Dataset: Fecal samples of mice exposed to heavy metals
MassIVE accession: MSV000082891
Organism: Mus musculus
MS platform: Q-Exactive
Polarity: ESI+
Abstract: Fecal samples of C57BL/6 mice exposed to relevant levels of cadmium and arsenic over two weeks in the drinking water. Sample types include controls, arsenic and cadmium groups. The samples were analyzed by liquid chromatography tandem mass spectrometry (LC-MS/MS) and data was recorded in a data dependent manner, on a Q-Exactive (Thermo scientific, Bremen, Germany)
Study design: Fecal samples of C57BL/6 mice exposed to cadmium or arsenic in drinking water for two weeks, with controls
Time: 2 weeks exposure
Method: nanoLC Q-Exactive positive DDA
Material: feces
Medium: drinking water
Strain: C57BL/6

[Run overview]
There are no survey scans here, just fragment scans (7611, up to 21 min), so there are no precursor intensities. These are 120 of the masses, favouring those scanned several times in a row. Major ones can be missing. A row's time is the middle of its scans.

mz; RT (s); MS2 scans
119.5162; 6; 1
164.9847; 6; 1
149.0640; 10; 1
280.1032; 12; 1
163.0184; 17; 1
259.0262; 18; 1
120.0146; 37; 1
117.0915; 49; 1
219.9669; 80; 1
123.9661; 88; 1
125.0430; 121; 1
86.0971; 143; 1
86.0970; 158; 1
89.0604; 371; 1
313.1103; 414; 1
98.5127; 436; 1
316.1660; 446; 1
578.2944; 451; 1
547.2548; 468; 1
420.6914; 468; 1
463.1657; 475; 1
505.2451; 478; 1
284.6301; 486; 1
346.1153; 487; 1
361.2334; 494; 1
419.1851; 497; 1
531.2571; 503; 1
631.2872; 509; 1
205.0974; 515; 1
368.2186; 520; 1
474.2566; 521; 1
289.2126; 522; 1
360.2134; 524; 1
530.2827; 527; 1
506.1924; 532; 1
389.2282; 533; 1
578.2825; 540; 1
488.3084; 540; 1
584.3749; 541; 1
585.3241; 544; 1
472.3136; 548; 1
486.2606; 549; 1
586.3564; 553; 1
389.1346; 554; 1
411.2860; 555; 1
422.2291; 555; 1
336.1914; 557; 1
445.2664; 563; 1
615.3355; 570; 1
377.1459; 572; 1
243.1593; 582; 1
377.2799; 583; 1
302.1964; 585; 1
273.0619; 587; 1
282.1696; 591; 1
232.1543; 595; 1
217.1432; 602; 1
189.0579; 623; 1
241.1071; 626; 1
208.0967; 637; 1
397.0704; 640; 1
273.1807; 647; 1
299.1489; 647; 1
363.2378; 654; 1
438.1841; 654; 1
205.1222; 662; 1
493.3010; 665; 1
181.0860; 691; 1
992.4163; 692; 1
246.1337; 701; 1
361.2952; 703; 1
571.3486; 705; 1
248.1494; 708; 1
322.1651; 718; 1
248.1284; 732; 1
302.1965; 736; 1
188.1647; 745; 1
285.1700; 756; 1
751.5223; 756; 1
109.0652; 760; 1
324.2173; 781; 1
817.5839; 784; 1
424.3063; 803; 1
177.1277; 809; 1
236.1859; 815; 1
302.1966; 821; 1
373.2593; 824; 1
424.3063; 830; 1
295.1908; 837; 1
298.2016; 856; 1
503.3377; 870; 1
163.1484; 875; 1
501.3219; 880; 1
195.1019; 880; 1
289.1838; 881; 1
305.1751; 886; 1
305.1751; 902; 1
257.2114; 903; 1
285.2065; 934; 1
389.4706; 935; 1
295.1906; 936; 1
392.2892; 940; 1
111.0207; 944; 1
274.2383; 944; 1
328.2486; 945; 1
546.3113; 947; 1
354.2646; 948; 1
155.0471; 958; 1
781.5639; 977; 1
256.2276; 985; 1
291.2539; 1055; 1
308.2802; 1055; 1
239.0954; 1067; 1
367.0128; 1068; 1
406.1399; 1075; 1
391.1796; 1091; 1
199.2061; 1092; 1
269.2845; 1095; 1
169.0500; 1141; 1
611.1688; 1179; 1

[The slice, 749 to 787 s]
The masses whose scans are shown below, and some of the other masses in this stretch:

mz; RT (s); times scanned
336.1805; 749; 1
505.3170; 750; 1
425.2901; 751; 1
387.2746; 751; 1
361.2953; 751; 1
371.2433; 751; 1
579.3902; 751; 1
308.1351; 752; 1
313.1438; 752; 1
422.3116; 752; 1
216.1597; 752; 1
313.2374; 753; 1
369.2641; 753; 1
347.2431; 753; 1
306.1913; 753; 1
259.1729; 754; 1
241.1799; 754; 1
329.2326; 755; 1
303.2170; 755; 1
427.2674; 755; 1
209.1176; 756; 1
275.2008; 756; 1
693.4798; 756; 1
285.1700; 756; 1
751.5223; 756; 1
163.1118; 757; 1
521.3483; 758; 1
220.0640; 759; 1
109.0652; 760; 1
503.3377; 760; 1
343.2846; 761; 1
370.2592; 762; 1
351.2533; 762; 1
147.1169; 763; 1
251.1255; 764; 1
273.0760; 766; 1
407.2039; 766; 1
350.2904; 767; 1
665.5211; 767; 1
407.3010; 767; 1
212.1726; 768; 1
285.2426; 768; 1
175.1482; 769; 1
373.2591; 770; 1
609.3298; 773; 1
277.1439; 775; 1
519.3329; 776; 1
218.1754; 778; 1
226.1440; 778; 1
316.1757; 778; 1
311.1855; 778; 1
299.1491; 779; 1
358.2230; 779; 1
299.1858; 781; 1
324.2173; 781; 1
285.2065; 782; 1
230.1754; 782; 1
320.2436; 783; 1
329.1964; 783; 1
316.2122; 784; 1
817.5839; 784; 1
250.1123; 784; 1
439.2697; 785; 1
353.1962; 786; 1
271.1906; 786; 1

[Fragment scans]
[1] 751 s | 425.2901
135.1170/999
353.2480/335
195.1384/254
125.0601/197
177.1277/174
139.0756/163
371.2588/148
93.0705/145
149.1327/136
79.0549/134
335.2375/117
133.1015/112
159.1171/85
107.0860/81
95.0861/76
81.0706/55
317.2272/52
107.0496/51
Neutral losses: 3 H2O to 371.2588. Tentative composition C24H41O6+.
Candidates for C12H20O3 [2M+H]+, with the chance of each:
16% cucurbic acid, CCC=CCC1C(O)CCC1CC(=O)O
84% something else

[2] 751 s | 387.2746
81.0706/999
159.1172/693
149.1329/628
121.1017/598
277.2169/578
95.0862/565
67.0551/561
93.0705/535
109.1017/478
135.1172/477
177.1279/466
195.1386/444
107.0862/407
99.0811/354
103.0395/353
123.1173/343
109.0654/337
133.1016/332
Tentatively the lipid MG 18:2;O2 (C21H38O6, [M+H]+).

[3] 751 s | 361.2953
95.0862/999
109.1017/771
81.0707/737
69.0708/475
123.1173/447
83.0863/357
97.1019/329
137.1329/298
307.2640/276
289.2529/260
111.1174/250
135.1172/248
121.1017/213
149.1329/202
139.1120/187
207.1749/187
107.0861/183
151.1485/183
Ion C20H41O5+, likely [M+H]+ of C20H40O5; structure open.

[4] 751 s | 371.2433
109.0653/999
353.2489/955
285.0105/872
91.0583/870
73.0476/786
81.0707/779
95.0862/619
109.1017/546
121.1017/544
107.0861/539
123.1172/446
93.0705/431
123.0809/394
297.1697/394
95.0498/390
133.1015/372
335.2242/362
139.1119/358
Composition C20H35O6+; not identified further. Another ion of the same compound would help confirm this.

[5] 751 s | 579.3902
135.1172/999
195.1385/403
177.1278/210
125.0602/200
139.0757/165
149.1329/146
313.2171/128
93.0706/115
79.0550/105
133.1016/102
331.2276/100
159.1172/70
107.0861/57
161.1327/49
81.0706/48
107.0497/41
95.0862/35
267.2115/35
By mass alone: 149.1329 C11H17+, 135.1172 C10H15+, 133.1016 C10H13+, 93.0706 C7H9+, 79.0550 C6H7+. Candidate ion formulas, none certain: C33H55O8+, score 0.86. Top candidate: [M+H]+ of C33H54O8.

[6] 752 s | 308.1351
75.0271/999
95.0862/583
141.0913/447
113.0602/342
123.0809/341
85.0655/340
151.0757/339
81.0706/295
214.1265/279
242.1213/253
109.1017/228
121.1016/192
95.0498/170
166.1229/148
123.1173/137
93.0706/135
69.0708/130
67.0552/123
Tentative composition C13H26NO3S2+.

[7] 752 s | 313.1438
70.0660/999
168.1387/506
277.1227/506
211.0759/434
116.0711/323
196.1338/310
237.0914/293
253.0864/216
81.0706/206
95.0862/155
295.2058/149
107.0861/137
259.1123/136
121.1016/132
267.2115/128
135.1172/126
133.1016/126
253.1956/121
Neutral losses: 2 H2O to 277.1227, 3 H2O to 259.1123. By mass alone: 116.0711 C5H10NO2+, 107.0861 C8H11+, 95.0862 C7H11+, 81.0706 C6H9+, 70.0660 C4H8N+.

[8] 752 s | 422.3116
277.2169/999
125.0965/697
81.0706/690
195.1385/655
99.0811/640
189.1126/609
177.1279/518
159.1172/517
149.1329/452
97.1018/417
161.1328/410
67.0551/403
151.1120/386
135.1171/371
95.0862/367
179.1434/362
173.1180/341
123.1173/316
Likely the lipid MG 18:1;O3 (C21H40O7, [M+NH4]+).

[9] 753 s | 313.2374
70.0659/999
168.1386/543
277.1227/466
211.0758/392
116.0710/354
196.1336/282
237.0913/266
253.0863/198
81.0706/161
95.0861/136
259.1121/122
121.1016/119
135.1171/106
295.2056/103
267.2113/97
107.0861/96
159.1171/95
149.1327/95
By mass alone: 135.1171 C10H15+, 121.1016 C9H13+, 95.0861 C7H11+, 81.0706 C6H9+, 70.0659 C4H8N+.

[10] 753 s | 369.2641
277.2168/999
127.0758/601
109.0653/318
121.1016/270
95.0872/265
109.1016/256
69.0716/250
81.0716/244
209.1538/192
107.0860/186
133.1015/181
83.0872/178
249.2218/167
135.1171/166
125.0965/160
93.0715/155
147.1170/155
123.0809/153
Comes out with scan 2, and together they fit one molecule, C21H38O6, as [M+H]+ there and [M+H-H2O]+ here. The ion is then C21H37O5+.

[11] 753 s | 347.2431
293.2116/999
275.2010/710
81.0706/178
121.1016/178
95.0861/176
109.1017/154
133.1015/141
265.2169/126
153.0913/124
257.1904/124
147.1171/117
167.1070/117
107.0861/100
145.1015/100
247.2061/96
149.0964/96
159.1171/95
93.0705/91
Neutral losses: 3 H2O to 293.2116. Ion C18H35O6+, likely [M+H]+ of C18H34O6; structure open.

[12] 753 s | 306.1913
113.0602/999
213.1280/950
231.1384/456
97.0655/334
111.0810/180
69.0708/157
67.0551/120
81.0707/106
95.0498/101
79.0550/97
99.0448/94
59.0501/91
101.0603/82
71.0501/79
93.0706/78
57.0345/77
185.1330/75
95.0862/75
Tentative composition C14H28NO6+.

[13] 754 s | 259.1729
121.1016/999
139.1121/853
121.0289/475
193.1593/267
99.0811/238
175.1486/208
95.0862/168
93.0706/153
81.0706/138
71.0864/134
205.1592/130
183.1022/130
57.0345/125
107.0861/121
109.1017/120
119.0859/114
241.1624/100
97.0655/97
By mass alone: 99.0811 C6H11O+, 95.0862 C7H11+, 81.0706 C6H9+, 71.0864 C5H11+, 57.0345 C3H5O+. Candidate ion formulas, none certain: C14H27O2S+, score 0.69.

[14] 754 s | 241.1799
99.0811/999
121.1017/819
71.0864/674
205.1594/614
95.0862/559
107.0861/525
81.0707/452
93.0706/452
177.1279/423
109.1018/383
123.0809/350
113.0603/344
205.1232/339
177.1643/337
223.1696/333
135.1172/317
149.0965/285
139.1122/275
Neutral losses: H2O to 223.1696, 2 H2O to 205.1594, CH2O2 + H2O to 177.1643. Tentatively the lipid FA 14:2;O (C14H24O3, [M+H]+).

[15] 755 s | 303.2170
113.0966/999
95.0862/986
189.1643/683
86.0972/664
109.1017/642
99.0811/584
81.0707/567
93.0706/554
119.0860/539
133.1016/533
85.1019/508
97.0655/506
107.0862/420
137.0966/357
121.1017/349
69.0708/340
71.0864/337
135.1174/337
By mass alone: 113.0966 C7H13O+, 109.1017 C8H13+, 99.0811 C6H11O+, 95.0862 C7H11+, 86.0972 C5H12N+.

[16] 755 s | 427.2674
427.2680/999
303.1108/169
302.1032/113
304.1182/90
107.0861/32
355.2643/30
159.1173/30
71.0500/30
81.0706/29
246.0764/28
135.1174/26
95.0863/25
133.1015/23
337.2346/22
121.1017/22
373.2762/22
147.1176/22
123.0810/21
Comes out with scan 8, and together they fit one molecule, C21H40O7, as [M+NH4]+ there and [M+Na]+ here. That would make the ion C21H40NaO7+.

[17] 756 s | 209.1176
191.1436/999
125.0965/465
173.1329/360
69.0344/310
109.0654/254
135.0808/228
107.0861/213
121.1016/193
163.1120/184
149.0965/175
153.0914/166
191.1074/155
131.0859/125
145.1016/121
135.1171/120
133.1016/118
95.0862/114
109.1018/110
Neutral losses: H2O to 191.1074, CH2O2 to 163.1120, C2H4O2 to 149.0965, CH2O2 + H2O to 145.1016. Composition C12H17O3+; not identified further.

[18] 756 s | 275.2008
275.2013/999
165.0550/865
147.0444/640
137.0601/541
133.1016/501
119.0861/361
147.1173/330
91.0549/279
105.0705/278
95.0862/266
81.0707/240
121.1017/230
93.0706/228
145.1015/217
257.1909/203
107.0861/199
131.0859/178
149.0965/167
Neutral losses: H2O to 257.1909. Composition C18H27O2+; not identified further.

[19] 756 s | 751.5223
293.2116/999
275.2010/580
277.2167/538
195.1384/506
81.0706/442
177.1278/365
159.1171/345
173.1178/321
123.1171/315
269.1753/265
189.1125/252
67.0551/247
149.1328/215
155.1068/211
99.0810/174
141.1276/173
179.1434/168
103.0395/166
By mass alone: 159.1171 C12H15+, 149.1328 C11H17+, 123.1171 C9H15+, 81.0706 C6H9+, 67.0551 C5H7+. Candidate ion formulas, none certain: C39H75O13+, score 0.45.

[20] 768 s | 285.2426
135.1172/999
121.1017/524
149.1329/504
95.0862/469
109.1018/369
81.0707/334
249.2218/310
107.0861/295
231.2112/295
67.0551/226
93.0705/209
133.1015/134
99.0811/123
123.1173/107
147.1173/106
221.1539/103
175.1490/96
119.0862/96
Level 3: related to FA 18:2;O, with -C (-12.0000 Da). Formula C17H32O3, [M+H]+. Treat the relationship as a lead only.

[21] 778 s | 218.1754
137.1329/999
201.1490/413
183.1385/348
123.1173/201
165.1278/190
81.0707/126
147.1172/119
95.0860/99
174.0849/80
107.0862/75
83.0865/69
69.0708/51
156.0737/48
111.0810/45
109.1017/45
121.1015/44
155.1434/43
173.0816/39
Composition C11H24NO3+; not identified further.

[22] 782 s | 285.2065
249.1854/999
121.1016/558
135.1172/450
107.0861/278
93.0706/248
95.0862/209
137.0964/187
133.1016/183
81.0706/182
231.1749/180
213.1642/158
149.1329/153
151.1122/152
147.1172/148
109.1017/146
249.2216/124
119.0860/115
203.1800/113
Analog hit: 8-hydroxy-8-(3-octyloxiran-2-yl)octanoic acid | CCCCCCCCC1OC1C(O)CCCCCCC(=O)O | [M+H]+ | delta -30.0470 | -C2H6. Likely C16H28O4, observed as [M+H]+. Treat the relationship as a lead only.

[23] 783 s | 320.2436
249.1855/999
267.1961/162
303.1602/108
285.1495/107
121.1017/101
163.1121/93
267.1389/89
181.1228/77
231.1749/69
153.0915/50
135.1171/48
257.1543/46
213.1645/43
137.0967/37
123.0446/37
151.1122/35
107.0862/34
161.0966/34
Ion C16H34NO5+, likely [M+NH4]+ of C16H30O5; structure open.

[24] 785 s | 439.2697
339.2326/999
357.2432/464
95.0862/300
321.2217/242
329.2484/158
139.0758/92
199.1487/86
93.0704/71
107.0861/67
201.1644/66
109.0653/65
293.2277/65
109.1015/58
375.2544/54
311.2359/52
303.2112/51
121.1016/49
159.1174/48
Ion C24H39O7+, likely [M+H]+ of C24H38O7; structure open.

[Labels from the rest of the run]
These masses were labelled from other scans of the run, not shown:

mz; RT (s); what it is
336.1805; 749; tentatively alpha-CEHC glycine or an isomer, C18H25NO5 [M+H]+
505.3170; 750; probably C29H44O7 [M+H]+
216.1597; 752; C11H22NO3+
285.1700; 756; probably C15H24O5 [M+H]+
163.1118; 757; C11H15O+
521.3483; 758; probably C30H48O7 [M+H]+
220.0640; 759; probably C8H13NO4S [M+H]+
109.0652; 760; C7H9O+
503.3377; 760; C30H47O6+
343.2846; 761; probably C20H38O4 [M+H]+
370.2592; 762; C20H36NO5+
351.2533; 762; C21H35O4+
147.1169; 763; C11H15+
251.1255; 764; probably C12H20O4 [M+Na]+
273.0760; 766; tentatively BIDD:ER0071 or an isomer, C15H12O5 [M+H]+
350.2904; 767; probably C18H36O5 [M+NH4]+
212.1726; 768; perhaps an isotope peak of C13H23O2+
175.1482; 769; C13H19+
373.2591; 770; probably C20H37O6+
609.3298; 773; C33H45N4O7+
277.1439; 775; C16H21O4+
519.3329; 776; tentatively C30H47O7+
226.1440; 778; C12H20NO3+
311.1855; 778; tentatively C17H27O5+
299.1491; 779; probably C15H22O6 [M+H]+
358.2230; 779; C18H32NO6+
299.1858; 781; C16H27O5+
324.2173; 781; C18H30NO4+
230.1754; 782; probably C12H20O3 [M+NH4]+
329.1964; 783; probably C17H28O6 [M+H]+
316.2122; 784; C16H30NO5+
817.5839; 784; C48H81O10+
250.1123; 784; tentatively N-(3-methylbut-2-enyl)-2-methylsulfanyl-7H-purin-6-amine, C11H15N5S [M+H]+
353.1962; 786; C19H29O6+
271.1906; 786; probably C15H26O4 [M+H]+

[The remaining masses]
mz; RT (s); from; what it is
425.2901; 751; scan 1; tentatively C24H41O6+
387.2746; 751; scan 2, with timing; tentatively MG 18:2;O2, C21H38O6 [M+H]+, though it may just be [M+H-H2O]+ of the molecule that gives 422.3116 (likely MG 18:1;O3)
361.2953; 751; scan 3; probably C20H40O5 [M+H]+
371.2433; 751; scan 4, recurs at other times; probably C20H35O6+ (perhaps background, or a peak's tail)
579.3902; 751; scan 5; unlabelled
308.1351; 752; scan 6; tentatively C13H26NO3S2+
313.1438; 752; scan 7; unlabelled
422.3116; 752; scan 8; likely MG 18:1;O3, C21H40O7 [M+NH4]+
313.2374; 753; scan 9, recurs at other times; unlabelled (perhaps background, or a peak's tail)
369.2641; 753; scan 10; C21H37O5+
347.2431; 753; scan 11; probably C18H34O6 [M+H]+
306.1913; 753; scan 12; tentatively C14H28NO6+
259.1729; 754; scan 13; unlabelled
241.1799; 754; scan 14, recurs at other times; tentatively FA 14:2;O, C14H24O3 [M+H]+ (perhaps background, or a peak's tail)
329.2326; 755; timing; probably [M+H-H2O]+ of the molecule that gives 347.2431 (C18H34O6)
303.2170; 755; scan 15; unlabelled
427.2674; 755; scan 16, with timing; probably [M+Na]+ of the molecule that gives 422.3116 (likely MG 18:1;O3)
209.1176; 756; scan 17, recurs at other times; C12H17O3+ (perhaps background, or a peak's tail)
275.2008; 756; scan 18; C18H27O2+
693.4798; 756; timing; probably [2M+H]+ of the molecule that gives 347.2431 (C18H34O6)
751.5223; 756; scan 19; unlabelled
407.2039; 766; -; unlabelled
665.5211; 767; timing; probably [2M+H]+ of the molecule that gives 350.2904 (C18H36O5)
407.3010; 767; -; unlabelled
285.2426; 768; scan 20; probably C17H32O3 [M+H]+
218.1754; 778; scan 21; C11H24NO3+
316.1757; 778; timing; probably [M+NH4]+ of the molecule that gives 299.1491 (C15H22O6)
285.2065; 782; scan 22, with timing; probably [M+H-H2O]+ of the molecule that gives 320.2436 (C16H30O5)
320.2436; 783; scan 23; probably C16H30O5 [M+NH4]+
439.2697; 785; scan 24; probably C24H38O7 [M+H]+

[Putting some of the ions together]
- At 752 s, 2 masses probably come from one molecule, likely MG 18:1;O3 (C21H40O7): 422.3116 [M+NH4]+ and 427.2674 [M+Na]+.
- At 753 s, 3 masses probably come from one molecule, C18H34O6: 347.2431 [M+H]+, 329.2326 [M+H-H2O]+ and 693.4798 [2M+H]+.
- At 767 s, 2 masses probably come from one molecule, C18H36O5: 350.2904 [M+NH4]+ and 665.5211 [2M+H]+.
- At 779 s, 2 masses probably come from one molecule, C15H22O6: 299.1491 [M+H]+ and 316.1757 [M+NH4]+.
- At 783 s, 2 masses probably come from one molecule, C16H30O5: 320.2436 [M+NH4]+ and 285.2065 [M+H-H2O]+.